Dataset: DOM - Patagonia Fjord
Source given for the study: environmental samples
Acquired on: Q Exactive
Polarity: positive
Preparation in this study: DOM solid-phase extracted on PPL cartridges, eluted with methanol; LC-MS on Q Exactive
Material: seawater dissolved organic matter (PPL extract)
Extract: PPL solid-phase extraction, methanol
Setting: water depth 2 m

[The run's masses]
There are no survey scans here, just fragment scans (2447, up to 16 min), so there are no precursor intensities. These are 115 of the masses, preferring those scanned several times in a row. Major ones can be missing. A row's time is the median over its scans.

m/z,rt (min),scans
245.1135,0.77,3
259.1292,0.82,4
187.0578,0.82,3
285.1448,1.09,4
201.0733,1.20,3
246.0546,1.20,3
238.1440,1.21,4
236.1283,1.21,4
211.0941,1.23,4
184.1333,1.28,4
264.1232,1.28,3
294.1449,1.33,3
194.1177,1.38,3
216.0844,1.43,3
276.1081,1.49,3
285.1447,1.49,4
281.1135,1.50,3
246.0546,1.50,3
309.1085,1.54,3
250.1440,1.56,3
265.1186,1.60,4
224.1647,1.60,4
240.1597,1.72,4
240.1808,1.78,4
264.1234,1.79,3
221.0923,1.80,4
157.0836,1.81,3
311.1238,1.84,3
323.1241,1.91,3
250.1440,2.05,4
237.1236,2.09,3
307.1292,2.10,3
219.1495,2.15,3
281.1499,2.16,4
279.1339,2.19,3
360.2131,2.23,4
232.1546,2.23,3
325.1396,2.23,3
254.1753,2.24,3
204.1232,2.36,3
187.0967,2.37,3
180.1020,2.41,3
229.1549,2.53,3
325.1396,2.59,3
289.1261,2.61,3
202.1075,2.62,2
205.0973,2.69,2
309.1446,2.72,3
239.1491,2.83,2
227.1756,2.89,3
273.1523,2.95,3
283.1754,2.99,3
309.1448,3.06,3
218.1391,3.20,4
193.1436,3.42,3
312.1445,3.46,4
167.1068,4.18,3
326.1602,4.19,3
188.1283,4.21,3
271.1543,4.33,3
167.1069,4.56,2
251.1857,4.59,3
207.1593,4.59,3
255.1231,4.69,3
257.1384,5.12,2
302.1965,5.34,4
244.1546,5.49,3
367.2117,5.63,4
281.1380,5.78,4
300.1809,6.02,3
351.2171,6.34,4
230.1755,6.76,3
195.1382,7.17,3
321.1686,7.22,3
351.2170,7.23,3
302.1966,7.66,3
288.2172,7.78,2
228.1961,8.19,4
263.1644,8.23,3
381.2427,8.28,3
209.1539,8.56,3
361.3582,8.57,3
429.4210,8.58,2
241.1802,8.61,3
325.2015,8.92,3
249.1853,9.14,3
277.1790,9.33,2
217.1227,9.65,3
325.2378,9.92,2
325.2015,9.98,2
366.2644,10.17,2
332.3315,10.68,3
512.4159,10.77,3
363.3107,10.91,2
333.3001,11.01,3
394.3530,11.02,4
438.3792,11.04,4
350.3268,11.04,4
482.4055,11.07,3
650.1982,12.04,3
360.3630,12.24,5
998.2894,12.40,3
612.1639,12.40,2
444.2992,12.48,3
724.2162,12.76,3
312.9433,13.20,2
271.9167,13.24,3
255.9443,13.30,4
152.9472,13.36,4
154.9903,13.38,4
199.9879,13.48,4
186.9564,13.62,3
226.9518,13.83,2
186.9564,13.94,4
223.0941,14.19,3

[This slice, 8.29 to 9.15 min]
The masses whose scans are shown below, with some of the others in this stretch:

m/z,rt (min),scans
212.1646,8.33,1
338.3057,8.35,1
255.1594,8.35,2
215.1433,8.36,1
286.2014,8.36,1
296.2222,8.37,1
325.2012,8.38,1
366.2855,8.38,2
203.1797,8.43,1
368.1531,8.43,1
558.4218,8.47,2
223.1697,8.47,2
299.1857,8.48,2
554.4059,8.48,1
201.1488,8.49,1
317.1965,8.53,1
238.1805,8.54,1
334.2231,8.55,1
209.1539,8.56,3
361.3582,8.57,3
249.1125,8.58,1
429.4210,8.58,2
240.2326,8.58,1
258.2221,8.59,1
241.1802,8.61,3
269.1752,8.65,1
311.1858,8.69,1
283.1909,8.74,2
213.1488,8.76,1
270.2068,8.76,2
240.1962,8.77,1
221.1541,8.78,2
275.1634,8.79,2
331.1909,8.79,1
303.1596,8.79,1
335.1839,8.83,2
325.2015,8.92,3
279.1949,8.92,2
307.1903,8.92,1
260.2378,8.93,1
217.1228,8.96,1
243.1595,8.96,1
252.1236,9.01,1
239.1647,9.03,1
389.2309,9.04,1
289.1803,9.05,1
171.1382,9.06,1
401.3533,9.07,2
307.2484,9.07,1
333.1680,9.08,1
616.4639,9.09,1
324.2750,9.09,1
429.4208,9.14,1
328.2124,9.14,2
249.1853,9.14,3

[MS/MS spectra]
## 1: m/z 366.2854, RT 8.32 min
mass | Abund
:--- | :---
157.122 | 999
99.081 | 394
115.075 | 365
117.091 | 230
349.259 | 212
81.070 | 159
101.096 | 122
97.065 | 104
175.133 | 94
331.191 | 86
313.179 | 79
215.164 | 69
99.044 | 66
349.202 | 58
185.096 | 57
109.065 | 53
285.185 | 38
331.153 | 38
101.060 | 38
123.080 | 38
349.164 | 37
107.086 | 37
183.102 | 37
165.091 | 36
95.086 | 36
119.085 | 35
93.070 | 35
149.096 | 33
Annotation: Likely formula C18H36O6 ([M+NH4]+, ion C18H40NO6+).
Chance of each structure for C18H36O6 [M+NH4]+: CC1COC(C)COC(C)COC(C)COC(C)COC(C)CO1 (0.07); 1,5,9,13,17,21-hexaoxacyclotetracosane, C1COCCCOCCCOCCCOCCCOCCCOC1 (0.04); C=CCOCC(C)OCC(C)OCC(C)OCC(C)OCC(C)O (0.04); not listed (0.85)
Assigned peaks: m/z 81.070 C6H9+; m/z 97.065 C6H9O+; m/z 99.044 C5H7O2+; m/z 99.081 C6H11O+; m/z 101.096 C6H13O+; m/z 109.065 C7H9O+; m/z 115.075 C6H11O2+; m/z 117.091 C6H13O2+; m/z 157.122 C9H17O2+; m/z 175.133 C9H19O3+; m/z 349.259 C18H37O6+ loss of NH3

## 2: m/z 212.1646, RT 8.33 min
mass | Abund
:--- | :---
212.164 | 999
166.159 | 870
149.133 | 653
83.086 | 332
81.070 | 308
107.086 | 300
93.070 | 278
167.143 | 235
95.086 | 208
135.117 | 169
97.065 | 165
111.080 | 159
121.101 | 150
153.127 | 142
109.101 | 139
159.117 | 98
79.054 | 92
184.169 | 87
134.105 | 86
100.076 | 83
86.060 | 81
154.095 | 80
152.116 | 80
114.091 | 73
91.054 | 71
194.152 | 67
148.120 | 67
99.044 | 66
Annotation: Ion formula C12H22NO2+; adduct and structure open.
Assigned peaks: m/z 79.054 C6H7+; m/z 81.070 C6H9+; m/z 83.086 C6H11+; m/z 86.060 C4H8NO+; m/z 91.054 C7H7+; m/z 93.070 C7H9+; m/z 95.086 C7H11+; m/z 97.065 C6H9O+; m/z 99.044 C5H7O2+; m/z 100.076 C5H10NO+; m/z 107.086 C8H11+; m/z 109.101 C8H13+; m/z 111.080 C7H11O+; m/z 114.091 C6H12NO+ loss of C6H10O; m/z 135.117 C10H15+ loss of C2H7NO2; m/z 149.133 C11H17+ loss of CH5NO2; m/z 153.127 C10H17O+ loss of C2H5NO; m/z 159.117 C12H15+ loss of 2 H2O + NH3; m/z 166.159 C11H20N+ loss of CH2O2; m/z 167.143 C11H19O+ loss of CH3NO; m/z 184.169 C11H22NO+ loss of CO; m/z 212.164 precursor

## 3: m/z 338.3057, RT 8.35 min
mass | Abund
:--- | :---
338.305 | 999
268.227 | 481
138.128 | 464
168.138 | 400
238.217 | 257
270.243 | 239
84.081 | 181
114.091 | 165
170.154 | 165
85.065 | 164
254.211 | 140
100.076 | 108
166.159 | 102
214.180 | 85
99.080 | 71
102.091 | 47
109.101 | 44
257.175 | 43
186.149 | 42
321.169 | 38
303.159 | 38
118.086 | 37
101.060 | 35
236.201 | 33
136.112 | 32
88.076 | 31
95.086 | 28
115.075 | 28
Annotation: Ion formula C21H40NO2+; adduct and structure open.
Assigned peaks: m/z 84.081 C5H10N+; m/z 85.065 C5H9O+; m/z 88.076 C4H10NO+; m/z 95.086 C7H11+; m/z 99.080 C6H11O+; m/z 100.076 C5H10NO+; m/z 101.060 C5H9O2+; m/z 102.091 C5H12NO+; m/z 109.101 C8H13+; m/z 114.091 C6H12NO+; m/z 115.075 C6H11O2+; m/z 118.086 C5H12NO2+; m/z 136.112 C9H14N+; m/z 138.128 C9H16N+; m/z 166.159 C11H20N+; m/z 168.138 C10H18NO+; m/z 170.154 C10H20NO+; m/z 186.149 C10H20NO2+; m/z 214.180 C12H24NO2+; m/z 236.201 C15H26NO+; m/z 238.217 C15H28NO+; m/z 254.211 C15H28NO2+ loss of C6H12; m/z 268.227 C16H30NO2+ loss of C5H10; m/z 270.243 C16H32NO2+ loss of C5H8; m/z 338.305 precursor

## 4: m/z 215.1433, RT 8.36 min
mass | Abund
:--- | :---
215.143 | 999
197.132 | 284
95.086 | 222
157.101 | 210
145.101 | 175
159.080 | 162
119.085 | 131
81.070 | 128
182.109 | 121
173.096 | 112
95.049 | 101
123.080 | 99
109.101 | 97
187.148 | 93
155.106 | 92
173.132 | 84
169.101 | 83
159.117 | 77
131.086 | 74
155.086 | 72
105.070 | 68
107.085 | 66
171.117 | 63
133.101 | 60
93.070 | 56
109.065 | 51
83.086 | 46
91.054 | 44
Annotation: Ion formula C15H19O+; adduct and structure open. Likely class: Prenol lipids.
Assigned peaks: m/z 81.070 C6H9+; m/z 83.086 C6H11+; m/z 91.054 C7H7+; m/z 93.070 C7H9+; m/z 95.049 C6H7O+; m/z 95.086 C7H11+; m/z 105.070 C8H9+; m/z 107.085 C8H11+; m/z 109.065 C7H9O+; m/z 109.101 C8H13+; m/z 119.085 C9H11+ loss of C6H8O; m/z 131.086 C10H11+ loss of C5H8O; m/z 145.101 C11H13+ loss of C4H6O; m/z 155.086 C12H11+ loss of C3H8O; m/z 157.101 C12H13+ loss of C3H6O; m/z 159.080 C11H11O+ loss of C4H8; m/z 159.117 C12H15+ loss of C3H4O; m/z 169.101 C13H13+ loss of C2H6O; m/z 171.117 C13H15+ loss of C2H4O; m/z 173.096 C12H13O+ loss of C3H6; m/z 173.132 C13H17+ loss of C2H2O; m/z 182.109 C14H14+•; m/z 187.148 C14H19+ loss of CO; m/z 197.132 C15H17+ loss of H2O; m/z 215.143 precursor

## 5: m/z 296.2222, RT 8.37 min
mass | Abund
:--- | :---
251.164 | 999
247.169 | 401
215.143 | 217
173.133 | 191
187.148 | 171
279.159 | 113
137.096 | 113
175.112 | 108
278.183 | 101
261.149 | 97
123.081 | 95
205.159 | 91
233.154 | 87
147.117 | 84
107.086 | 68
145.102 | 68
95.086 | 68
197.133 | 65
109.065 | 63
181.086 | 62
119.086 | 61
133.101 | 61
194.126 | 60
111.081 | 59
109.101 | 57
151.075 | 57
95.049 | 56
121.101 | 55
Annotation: Likely formula C17H26O3 ([M+NH4]+, ion C17H30NO3+).
Assigned peaks: m/z 95.049 C6H7O+; m/z 95.086 C7H11+; m/z 107.086 C8H11+; m/z 109.065 C7H9O+; m/z 109.101 C8H13+; m/z 111.081 C7H11O+; m/z 119.086 C9H11+; m/z 137.096 C9H13O+; m/z 145.102 C11H13+; m/z 147.117 C11H15+; m/z 151.075 C9H11O2+; m/z 181.086 C10H13O3+; m/z 187.148 C14H19+; m/z 197.133 C15H17+; m/z 205.159 C14H21O+ loss of C3H9NO2; m/z 215.143 C15H19O+; m/z 233.154 C15H21O2+; m/z 247.169 C16H23O2+; m/z 251.164 C15H23O3+ loss of C2H7N

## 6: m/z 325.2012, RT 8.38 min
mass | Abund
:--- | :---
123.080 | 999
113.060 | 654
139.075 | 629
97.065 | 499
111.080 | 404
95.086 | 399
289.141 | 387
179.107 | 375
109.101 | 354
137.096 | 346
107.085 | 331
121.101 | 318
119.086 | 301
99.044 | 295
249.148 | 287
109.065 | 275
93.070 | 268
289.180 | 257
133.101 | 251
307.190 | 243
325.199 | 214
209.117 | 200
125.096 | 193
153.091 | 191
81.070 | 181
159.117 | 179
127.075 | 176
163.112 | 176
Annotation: Ion formula probably C18H29O5+.
Assigned peaks: m/z 81.070 C6H9+; m/z 93.070 C7H9+; m/z 95.086 C7H11+; m/z 97.065 C6H9O+; m/z 99.044 C5H7O2+; m/z 107.085 C8H11+; m/z 109.065 C7H9O+; m/z 109.101 C8H13+; m/z 111.080 C7H11O+; m/z 113.060 C6H9O2+; m/z 119.086 C9H11+; m/z 125.096 C8H13O+; m/z 127.075 C7H11O2+; m/z 137.096 C9H13O+; m/z 139.075 C8H11O2+; m/z 153.091 C9H13O2+; m/z 159.117 C12H15+; m/z 163.112 C11H15O+; m/z 179.107 C11H15O2+; m/z 209.117 C12H17O3+; m/z 249.148 C15H21O3+ loss of C3H8O2; m/z 289.180 C18H25O3+ loss of 2 H2O; m/z 307.190 C18H27O4+ loss of H2O; m/z 325.199 precursor

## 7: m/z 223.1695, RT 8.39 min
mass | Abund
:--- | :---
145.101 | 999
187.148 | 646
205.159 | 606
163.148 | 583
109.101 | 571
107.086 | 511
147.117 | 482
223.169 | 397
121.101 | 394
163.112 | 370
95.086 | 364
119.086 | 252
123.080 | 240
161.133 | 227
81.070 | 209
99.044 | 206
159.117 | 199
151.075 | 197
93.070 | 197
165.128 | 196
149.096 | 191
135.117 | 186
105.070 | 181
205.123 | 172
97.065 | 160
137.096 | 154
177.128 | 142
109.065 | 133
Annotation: Likely formula C14H22O2 ([M+H]+, ion C14H23O2+).
Assigned peaks: m/z 81.070 C6H9+; m/z 93.070 C7H9+; m/z 95.086 C7H11+; m/z 97.065 C6H9O+; m/z 99.044 C5H7O2+; m/z 105.070 C8H9+; m/z 107.086 C8H11+; m/z 109.065 C7H9O+; m/z 109.101 C8H13+; m/z 119.086 C9H11+; m/z 135.117 C10H15+ loss of C4H8O2; m/z 137.096 C9H13O+ loss of C5H10O; m/z 145.101 C11H13+; m/z 147.117 C11H15+ loss of C3H8O2; m/z 149.096 C10H13O+ loss of C4H10O; m/z 151.075 C9H11O2+ loss of C5H12; m/z 159.117 C12H15+; m/z 161.133 C12H17+ loss of C2H6O2; m/z 163.112 C11H15O+ loss of C3H8O; m/z 163.148 C12H19+ loss of C2H4O2; m/z 165.128 C11H17O+ loss of C3H6O; m/z 177.128 C12H17O+ loss of C2H6O; m/z 187.148 C14H19+ loss of 2 H2O; m/z 205.159 C14H21O+ loss of H2O; m/z 223.169 precursor

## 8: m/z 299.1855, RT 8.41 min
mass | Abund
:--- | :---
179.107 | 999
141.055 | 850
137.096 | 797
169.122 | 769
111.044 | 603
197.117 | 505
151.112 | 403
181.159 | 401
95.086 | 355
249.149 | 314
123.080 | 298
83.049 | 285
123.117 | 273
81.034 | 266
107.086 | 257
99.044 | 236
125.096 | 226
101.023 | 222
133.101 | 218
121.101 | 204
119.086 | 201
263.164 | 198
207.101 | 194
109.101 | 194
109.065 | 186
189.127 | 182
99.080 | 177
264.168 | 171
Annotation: Ion formula C16H27O5+; adduct and structure open.
Assigned peaks: m/z 81.034 C5H5O+; m/z 83.049 C5H7O+; m/z 95.086 C7H11+; m/z 99.044 C5H7O2+; m/z 99.080 C6H11O+; m/z 101.023 C4H5O3+; m/z 107.086 C8H11+; m/z 109.065 C7H9O+; m/z 109.101 C8H13+; m/z 111.044 C6H7O2+; m/z 119.086 C9H11+; m/z 123.117 C9H15+; m/z 125.096 C8H13O+; m/z 137.096 C9H13O+; m/z 141.055 C7H9O3+; m/z 151.112 C10H15O+; m/z 169.122 C10H17O2+; m/z 179.107 C11H15O2+; m/z 181.159 C12H21O+; m/z 189.127 C13H17O+; m/z 197.117 C11H17O3+; m/z 249.149 C15H21O3+; m/z 263.164 C16H23O3+ loss of 2 H2O

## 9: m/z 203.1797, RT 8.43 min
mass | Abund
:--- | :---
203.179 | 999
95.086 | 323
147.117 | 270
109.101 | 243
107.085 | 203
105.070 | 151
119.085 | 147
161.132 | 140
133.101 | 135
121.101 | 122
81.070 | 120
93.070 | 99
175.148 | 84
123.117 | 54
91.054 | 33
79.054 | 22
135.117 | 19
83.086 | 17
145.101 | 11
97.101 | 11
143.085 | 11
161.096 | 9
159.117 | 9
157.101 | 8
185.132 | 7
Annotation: Ion formula C15H23+; adduct and structure open.
Assigned peaks: m/z 79.054 C6H7+; m/z 81.070 C6H9+; m/z 83.086 C6H11+; m/z 91.054 C7H7+; m/z 93.070 C7H9+; m/z 95.086 C7H11+; m/z 105.070 C8H9+ loss of C7H14; m/z 107.085 C8H11+ loss of C7H12; m/z 109.101 C8H13+ loss of C7H10; m/z 119.085 C9H11+ loss of C6H12; m/z 123.117 C9H15+ loss of C6H8; m/z 135.117 C10H15+ loss of C5H8; m/z 147.117 C11H15+ loss of C4H8; m/z 161.132 C12H17+ loss of C3H6; m/z 175.148 C13H19+ loss of C2H4; m/z 203.179 precursor

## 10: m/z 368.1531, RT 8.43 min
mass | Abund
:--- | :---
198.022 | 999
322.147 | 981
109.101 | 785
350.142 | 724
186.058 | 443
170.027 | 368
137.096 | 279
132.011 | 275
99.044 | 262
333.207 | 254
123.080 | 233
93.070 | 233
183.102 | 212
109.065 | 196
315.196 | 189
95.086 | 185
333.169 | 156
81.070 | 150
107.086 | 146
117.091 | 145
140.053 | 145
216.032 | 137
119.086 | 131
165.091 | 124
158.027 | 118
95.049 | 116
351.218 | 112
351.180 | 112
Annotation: Likely formula C18H25NO5S ([M+H]+, ion C18H26NO5S+).
Assigned peaks: m/z 81.070 C6H9+; m/z 93.070 C7H9+; m/z 95.049 C6H7O+; m/z 95.086 C7H11+; m/z 99.044 C5H7O2+; m/z 107.086 C8H11+; m/z 109.065 C7H9O+; m/z 109.101 C8H13+; m/z 117.091 C6H13O2+; m/z 119.086 C9H11+; m/z 132.011 C4H6NO2S+; m/z 137.096 C9H13O+; m/z 140.053 C7H10NS+; m/z 158.027 C6H8NO2S+; m/z 165.091 C10H13O2+; m/z 170.027 C7H8NO2S+; m/z 183.102 C10H15O3+; m/z 186.058 C8H12NO2S+; m/z 198.022 C8H8NO3S+; m/z 216.032 C8H10NO4S+; m/z 322.147 C17H24NO3S+ loss of CH2O2; m/z 350.142 C18H24NO4S+ loss of H2O

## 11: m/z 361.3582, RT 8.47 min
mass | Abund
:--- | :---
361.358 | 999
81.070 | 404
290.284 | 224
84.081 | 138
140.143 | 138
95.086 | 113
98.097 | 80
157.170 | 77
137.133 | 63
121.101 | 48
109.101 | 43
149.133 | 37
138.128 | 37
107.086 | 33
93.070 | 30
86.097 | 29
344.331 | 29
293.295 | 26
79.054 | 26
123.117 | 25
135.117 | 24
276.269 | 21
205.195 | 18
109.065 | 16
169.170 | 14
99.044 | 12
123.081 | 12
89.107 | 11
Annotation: Likely formula C24H44N2 ([M+H]+, ion C24H45N2+).
Chance of each structure for C24H44N2 [M+H]+: CC(C)=CCCC(C)=CCCC(C)=CCN(CC=C(C)C)CCCCN (in silico) (0.21); not listed (0.79)
Assigned peaks: m/z 79.054 C6H7+; m/z 81.070 C6H9+; m/z 84.081 C5H10N+; m/z 86.097 C5H12N+; m/z 93.070 C7H9+; m/z 95.086 C7H11+; m/z 98.097 C6H12N+; m/z 107.086 C8H11+; m/z 109.101 C8H13+; m/z 123.117 C9H15+; m/z 135.117 C10H15+; m/z 137.133 C10H17+; m/z 138.128 C9H16N+; m/z 140.143 C9H18N+; m/z 149.133 C11H17+; m/z 157.170 C9H21N2+; m/z 205.195 C15H25+; m/z 276.269 C19H34N+ loss of C5H11N; m/z 290.284 C20H36N+ loss of C4H9N; m/z 293.295 C19H37N2+ loss of C5H8; m/z 344.331 C24H42N+ loss of NH3; m/z 361.358 precursor

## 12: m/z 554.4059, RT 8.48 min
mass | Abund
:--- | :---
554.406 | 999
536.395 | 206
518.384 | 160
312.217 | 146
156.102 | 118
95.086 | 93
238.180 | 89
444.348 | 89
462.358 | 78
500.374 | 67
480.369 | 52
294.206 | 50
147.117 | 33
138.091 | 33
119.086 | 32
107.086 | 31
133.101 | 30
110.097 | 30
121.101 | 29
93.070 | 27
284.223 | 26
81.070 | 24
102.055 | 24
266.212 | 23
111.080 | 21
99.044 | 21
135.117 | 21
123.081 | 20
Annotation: Likely formula C31H55NO7 ([M+H]+, ion C31H56NO7+).
Assigned peaks: m/z 81.070 C6H9+; m/z 93.070 C7H9+; m/z 95.086 C7H11+; m/z 99.044 C5H7O2+; m/z 102.055 C4H8NO2+; m/z 107.086 C8H11+; m/z 110.097 C7H12N+; m/z 111.080 C7H11O+; m/z 119.086 C9H11+; m/z 135.117 C10H15+; m/z 138.091 C8H12NO+; m/z 147.117 C11H15+; m/z 156.102 C8H14NO2+; m/z 238.180 C14H24NO2+; m/z 266.212 C16H28NO2+; m/z 284.223 C16H30NO3+; m/z 294.206 C17H28NO3+; m/z 312.217 C17H30NO4+; m/z 444.348 C28H46NO3+; m/z 462.358 C28H48NO4+ loss of C3H8O3; m/z 480.369 C28H50NO5+ loss of C3H6O2; m/z 500.374 C31H50NO4+ loss of 3 H2O; m/z 518.384 C31H52NO5+ loss of 2 H2O; m/z 536.395 C31H54NO6+ loss of H2O; m/z 554.406 precursor

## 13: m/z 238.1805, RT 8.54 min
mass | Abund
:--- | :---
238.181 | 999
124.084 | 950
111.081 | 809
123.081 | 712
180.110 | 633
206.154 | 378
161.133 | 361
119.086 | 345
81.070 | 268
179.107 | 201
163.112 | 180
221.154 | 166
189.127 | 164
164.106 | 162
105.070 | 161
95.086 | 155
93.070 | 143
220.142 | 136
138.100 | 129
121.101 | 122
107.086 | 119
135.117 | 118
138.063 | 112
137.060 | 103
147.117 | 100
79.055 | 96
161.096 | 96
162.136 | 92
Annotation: Ion formula probably C14H24NO2+.
Assigned peaks: m/z 79.055 C6H7+; m/z 81.070 C6H9+; m/z 93.070 C7H9+; m/z 95.086 C7H11+; m/z 105.070 C8H9+; m/z 107.086 C8H11+; m/z 111.081 C7H11O+; m/z 119.086 C9H11+; m/z 135.117 C10H15+; m/z 137.060 C8H9O2+; m/z 147.117 C11H15+ loss of C3H9NO2; m/z 161.096 C11H13O+; m/z 161.133 C12H17+ loss of C2H7NO2; m/z 163.112 C11H15O+ loss of C3H9NO; m/z 164.106 C10H14NO+ loss of C4H10O; m/z 179.107 C11H15O2+ loss of C3H9N; m/z 189.127 C13H17O+; m/z 206.154 C13H20NO+ loss of CH4O; m/z 221.154 C14H21O2+ loss of NH3; m/z 238.181 precursor

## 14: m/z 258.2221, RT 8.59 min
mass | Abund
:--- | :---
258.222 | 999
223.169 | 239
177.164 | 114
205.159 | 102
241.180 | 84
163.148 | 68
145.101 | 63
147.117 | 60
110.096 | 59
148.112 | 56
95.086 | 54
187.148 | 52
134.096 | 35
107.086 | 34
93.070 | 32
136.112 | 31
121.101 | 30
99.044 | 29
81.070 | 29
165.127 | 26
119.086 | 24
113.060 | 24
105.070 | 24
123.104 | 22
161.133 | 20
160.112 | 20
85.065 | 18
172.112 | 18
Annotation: Low-mass fragments fit 172.112 C12H14N+, 163.148 C12H19+, 161.133 C12H17+, 160.112 C11H14N+, 148.112 C10H14N+, 147.117 C11H15+, 145.101 C11H13+, 136.112 C9H14N+, 134.096 C9H12N+, 119.086 C9H11+, 110.096 C7H12N+, 107.086 C8H11+, 105.070 C8H9+, 95.086 C7H11+, 93.070 C7H9+, 81.070 C6H9+.

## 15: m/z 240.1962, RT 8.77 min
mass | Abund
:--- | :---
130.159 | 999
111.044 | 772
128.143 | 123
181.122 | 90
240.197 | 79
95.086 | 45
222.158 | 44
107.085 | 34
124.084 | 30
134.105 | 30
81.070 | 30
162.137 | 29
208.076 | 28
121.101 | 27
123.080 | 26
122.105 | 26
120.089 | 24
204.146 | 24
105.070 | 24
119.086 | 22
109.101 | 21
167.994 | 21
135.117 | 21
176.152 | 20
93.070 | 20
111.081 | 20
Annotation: Likely formula C14H25NO2 ([M+H]+, ion C14H26NO2+).
Chance of each structure for C14H25NO2 [M+H]+: [5-[(octylamino)methyl]furan-2-yl]methanol, CCCCCCCCNCc1ccc(CO)o1 (0.45); [5-[(dibutylamino)methyl]furan-2-yl]methanol, CCCCN(CCCC)Cc1ccc(CO)o1 (0.24); [5-[[bis(2-methylpropyl)amino]methyl]furan-2-yl]methanol, CC(C)CN(Cc1ccc(CO)o1)CC(C)C (0.04); not listed (0.27)
Assigned peaks: m/z 95.086 C7H11+; m/z 111.044 C6H7O2+; m/z 128.143 C8H18N+; m/z 130.159 C8H20N+; m/z 181.122 C11H17O2+ loss of C3H9N; m/z 240.197 precursor

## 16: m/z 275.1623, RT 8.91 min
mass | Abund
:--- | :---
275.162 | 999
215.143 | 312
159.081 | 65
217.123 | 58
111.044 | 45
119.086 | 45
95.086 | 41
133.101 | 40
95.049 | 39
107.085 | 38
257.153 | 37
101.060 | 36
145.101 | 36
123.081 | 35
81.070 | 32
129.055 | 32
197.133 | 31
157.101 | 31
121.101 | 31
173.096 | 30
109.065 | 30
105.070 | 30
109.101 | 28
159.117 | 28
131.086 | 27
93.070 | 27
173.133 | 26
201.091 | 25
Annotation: Low-mass fragments fit 173.133 C13H17+, 157.101 C12H13+, 131.086 C10H11+, 129.055 C6H9O3+, 119.086 C9H11+, 111.044 C6H7O2+, 109.101 C8H13+, 109.065 C7H9O+, 107.085 C8H11+, 105.070 C8H9+, 101.060 C5H9O2+, 95.086 C7H11+, 95.049 C6H7O+, 93.070 C7H9+, 81.070 C6H9+. Tentative formulas, best first: C15H24NaO3+, score 0.15.

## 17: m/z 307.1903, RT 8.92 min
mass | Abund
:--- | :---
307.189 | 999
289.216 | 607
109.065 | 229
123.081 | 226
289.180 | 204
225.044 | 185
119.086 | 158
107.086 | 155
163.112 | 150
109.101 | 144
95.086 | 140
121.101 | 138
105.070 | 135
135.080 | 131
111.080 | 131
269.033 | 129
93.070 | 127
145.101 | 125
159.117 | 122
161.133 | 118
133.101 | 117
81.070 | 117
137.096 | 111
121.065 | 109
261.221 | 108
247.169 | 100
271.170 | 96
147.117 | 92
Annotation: Mass differences fit H2O to 289.180, 2 H2O to 271.170, C2H4O2 to 247.169, C6H10O4 to 161.133. Low-mass fragments fit 163.112 C11H15O+, 161.133 C12H17+, 159.117 C12H15+, 147.117 C11H15+, 145.101 C11H13+, 137.096 C9H13O+, 135.080 C9H11O+, 121.065 C8H9O+, 119.086 C9H11+, 111.080 C7H11O+, 109.101 C8H13+, 109.065 C7H9O+, 107.086 C8H11+, 105.070 C8H9+, 95.086 C7H11+, 93.070 C7H9+, 81.070 C6H9+.

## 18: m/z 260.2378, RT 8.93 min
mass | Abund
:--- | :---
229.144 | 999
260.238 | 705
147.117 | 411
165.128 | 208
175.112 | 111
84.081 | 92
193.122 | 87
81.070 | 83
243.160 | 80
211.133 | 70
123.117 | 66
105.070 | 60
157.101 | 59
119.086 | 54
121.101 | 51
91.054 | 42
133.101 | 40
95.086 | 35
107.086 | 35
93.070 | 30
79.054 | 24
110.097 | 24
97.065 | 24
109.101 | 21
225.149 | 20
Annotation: Low-mass fragments fit 147.117 C11H15+, 123.117 C9H15+, 119.086 C9H11+, 105.070 C8H9+, 84.081 C5H10N+, 81.070 C6H9+.

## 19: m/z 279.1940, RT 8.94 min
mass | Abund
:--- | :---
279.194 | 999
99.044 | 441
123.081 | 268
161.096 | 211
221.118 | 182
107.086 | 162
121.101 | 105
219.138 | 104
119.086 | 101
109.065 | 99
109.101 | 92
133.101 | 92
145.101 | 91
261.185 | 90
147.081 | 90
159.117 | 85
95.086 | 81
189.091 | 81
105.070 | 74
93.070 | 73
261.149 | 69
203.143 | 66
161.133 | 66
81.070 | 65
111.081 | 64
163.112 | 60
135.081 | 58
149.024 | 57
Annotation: Ion formula probably C15H28NaO3+. This ion alone may not settle the call.
Assigned peaks: m/z 81.070 C6H9+; m/z 93.070 C7H9+; m/z 95.086 C7H11+; m/z 99.044 C5H7O2+; m/z 105.070 C8H9+; m/z 107.086 C8H11+; m/z 109.065 C7H9O+; m/z 109.101 C8H13+; m/z 111.081 C7H11O+; m/z 119.086 C9H11+; m/z 135.081 C9H11O+; m/z 145.101 C11H13+; m/z 159.117 C12H15+; m/z 161.133 C12H17+; m/z 279.194 precursor

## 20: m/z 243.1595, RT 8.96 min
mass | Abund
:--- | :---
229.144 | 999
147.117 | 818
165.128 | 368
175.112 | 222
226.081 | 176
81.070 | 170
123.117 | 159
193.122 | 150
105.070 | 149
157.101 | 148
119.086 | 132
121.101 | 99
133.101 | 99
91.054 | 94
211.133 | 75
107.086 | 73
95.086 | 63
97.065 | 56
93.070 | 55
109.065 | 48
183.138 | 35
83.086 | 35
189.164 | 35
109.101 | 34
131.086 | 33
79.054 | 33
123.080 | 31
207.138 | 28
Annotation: A weak lead: FA 12:2;O2 methyl ester, C13H22O4, [M+H]+.
Assigned peaks: m/z 81.070 C6H9+; m/z 91.054 C7H7+; m/z 93.070 C7H9+; m/z 95.086 C7H11+; m/z 97.065 C6H9O+; m/z 105.070 C8H9+; m/z 107.086 C8H11+; m/z 109.065 C7H9O+; m/z 119.086 C9H11+; m/z 123.117 C9H15+; m/z 147.117 C11H15+; m/z 157.101 C12H13+; m/z 165.128 C11H17O+ loss of C2H6O3; m/z 175.112 C12H15O+; m/z 193.122 C12H17O2+; m/z 211.133 C12H19O3+ loss of CH4O; m/z 229.144 C12H21O4+ loss of CH2

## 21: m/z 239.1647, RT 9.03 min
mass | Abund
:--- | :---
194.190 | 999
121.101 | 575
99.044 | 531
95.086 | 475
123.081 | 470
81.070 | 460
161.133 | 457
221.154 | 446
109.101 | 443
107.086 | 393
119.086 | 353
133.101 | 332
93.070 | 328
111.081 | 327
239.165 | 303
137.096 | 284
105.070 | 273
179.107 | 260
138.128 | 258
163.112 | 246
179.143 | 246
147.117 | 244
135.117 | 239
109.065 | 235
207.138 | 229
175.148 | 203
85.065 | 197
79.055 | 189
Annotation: Likely formula C14H22O3 ([M+H]+, ion C14H23O3+).
Assigned peaks: m/z 79.055 C6H7+; m/z 81.070 C6H9+; m/z 85.065 C5H9O+; m/z 93.070 C7H9+; m/z 95.086 C7H11+; m/z 99.044 C5H7O2+; m/z 105.070 C8H9+; m/z 107.086 C8H11+; m/z 109.065 C7H9O+; m/z 109.101 C8H13+; m/z 111.081 C7H11O+; m/z 119.086 C9H11+; m/z 135.117 C10H15+; m/z 137.096 C9H13O+; m/z 147.117 C11H15+ loss of C3H8O3; m/z 161.133 C12H17+ loss of C2H6O3; m/z 163.112 C11H15O+ loss of C3H8O2; m/z 175.148 C13H19+ loss of CH2O2 + H2O; m/z 179.107 C11H15O2+ loss of C3H8O; m/z 179.143 C12H19O+ loss of C2H4O2; m/z 207.138 C13H19O2+ loss of CH4O; m/z 221.154 C14H21O2+ loss of H2O; m/z 239.165 precursor

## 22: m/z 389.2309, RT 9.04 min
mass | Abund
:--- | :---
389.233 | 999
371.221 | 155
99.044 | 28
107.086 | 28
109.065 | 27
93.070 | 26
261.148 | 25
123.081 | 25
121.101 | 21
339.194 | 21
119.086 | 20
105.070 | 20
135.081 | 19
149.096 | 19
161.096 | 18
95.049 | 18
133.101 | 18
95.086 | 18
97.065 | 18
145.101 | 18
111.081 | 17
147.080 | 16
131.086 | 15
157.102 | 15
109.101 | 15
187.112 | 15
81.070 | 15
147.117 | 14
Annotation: Mass differences fit H2O to 371.221. Low-mass fragments fit 149.096 C10H13O+, 147.117 C11H15+, 147.080 C10H11O+, 145.101 C11H13+, 135.081 C9H11O+, 131.086 C10H11+, 119.086 C9H11+, 111.081 C7H11O+, 109.101 C8H13+, 109.065 C7H9O+, 107.086 C8H11+, 105.070 C8H9+, 99.044 C5H7O2+, 97.065 C6H9O+, 95.086 C7H11+, 95.049 C6H7O+, 93.070 C7H9+, 81.070 C6H9+.

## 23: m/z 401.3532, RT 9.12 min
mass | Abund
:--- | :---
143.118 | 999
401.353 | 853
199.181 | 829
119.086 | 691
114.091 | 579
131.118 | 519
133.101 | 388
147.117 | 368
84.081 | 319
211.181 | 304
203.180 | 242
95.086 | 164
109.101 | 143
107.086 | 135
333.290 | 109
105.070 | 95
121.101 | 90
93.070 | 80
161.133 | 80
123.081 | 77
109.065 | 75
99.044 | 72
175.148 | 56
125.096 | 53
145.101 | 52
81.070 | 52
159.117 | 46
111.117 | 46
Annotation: Mass differences fit C5H8 to 333.290. Tentative formulas, best first: C26H45N2O+, score 0.79. The first would be C26H44N2O as [M+H]+. Under C26H45N2O+: peaks explained: 333.290 C21H37N2O+, 211.181 C12H23N2O+, 203.180 C15H23+, 199.181 C11H23N2O+, 175.148 C13H19+, 161.133 C12H17+, 159.117 C12H15+, 147.117 C11H15+, 145.101 C11H13+, 143.118 C7H15N2O+, 131.118 C6H15N2O+, 125.096 C8H13O+, 119.086 C9H11+, 114.091 C6H12NO+, 111.117 C8H15+, 109.101 C8H13+, 109.065 C7H9O+, 107.086 C8H11+, 105.070 C8H9+, 95.086 C7H11+, 93.070 C7H9+, 84.081 C5H10N+, 81.070 C6H9+.

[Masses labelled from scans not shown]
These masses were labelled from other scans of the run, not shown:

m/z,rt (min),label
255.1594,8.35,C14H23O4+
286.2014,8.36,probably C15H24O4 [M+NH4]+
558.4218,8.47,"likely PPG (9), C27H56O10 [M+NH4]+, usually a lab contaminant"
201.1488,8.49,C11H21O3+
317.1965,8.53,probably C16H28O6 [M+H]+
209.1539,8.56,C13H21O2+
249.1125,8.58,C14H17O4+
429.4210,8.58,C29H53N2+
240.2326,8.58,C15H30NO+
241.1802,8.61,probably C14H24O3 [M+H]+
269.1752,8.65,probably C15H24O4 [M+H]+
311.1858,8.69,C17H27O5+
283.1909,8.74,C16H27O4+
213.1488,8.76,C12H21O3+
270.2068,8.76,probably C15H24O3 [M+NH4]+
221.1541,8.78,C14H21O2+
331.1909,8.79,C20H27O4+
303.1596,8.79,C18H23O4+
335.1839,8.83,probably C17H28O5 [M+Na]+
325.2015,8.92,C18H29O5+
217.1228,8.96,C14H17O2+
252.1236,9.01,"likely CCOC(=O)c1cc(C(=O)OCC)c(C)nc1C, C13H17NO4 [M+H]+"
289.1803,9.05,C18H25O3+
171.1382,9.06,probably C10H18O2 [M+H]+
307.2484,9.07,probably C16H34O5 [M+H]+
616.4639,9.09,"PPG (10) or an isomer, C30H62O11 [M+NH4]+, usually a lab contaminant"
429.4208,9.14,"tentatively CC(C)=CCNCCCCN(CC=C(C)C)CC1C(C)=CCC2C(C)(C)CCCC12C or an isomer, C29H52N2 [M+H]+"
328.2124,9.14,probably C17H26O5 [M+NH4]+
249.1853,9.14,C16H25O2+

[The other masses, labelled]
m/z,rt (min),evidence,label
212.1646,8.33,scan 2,C12H22NO2+
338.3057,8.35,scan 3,C21H40NO2+
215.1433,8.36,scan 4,C15H19O+
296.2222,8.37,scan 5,probably C17H26O3 [M+NH4]+
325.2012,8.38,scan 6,tentatively C18H29O5+
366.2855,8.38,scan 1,probably C18H36O6 [M+NH4]+
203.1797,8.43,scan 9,C15H23+
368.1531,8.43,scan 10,probably C18H25NO5S [M+H]+
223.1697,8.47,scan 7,probably C14H22O2 [M+H]+
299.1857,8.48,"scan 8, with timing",probably [M+H-H2O]+ of the molecule that gives 317.1965 (C16H28O6)
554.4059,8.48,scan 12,probably C31H55NO7 [M+H]+
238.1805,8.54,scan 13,tentatively C14H24NO2+
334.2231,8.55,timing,probably [M+NH4]+ of the molecule that gives 317.1965 (C16H28O6)
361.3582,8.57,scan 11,probably C24H44N2 [M+H]+
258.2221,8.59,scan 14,not assigned
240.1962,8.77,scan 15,probably C14H25NO2 [M+H]+
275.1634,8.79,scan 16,not assigned
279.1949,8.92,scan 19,tentatively C15H28NaO3+
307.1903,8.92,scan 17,not assigned
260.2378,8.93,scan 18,not assigned
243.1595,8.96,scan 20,"tentatively FA 12:2;O2 methyl ester, C13H22O4 [M+H]+"
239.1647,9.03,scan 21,probably C14H22O3 [M+H]+
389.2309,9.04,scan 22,not assigned
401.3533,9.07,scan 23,not assigned
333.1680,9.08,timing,probably [M+Na]+ of the molecule that gives 328.2124 (C17H26O5)
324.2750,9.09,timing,probably [M+NH4]+ of the molecule that gives 307.2484 (C16H34O5)

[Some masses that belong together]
- At 8.53 min, 3 masses probably come from one molecule, C16H28O6: 317.1965 [M+H]+, 334.2231 [M+NH4]+ and 299.1857 [M+H-H2O]+.
- At 9.07 min, 2 masses probably come from one molecule, C16H34O5: 307.2484 [M+H]+ and 324.2750 [M+NH4]+.
- At 9.14 min, 2 masses probably come from one molecule, C17H26O5: 328.2124 [M+NH4]+ and 333.1680 [M+Na]+.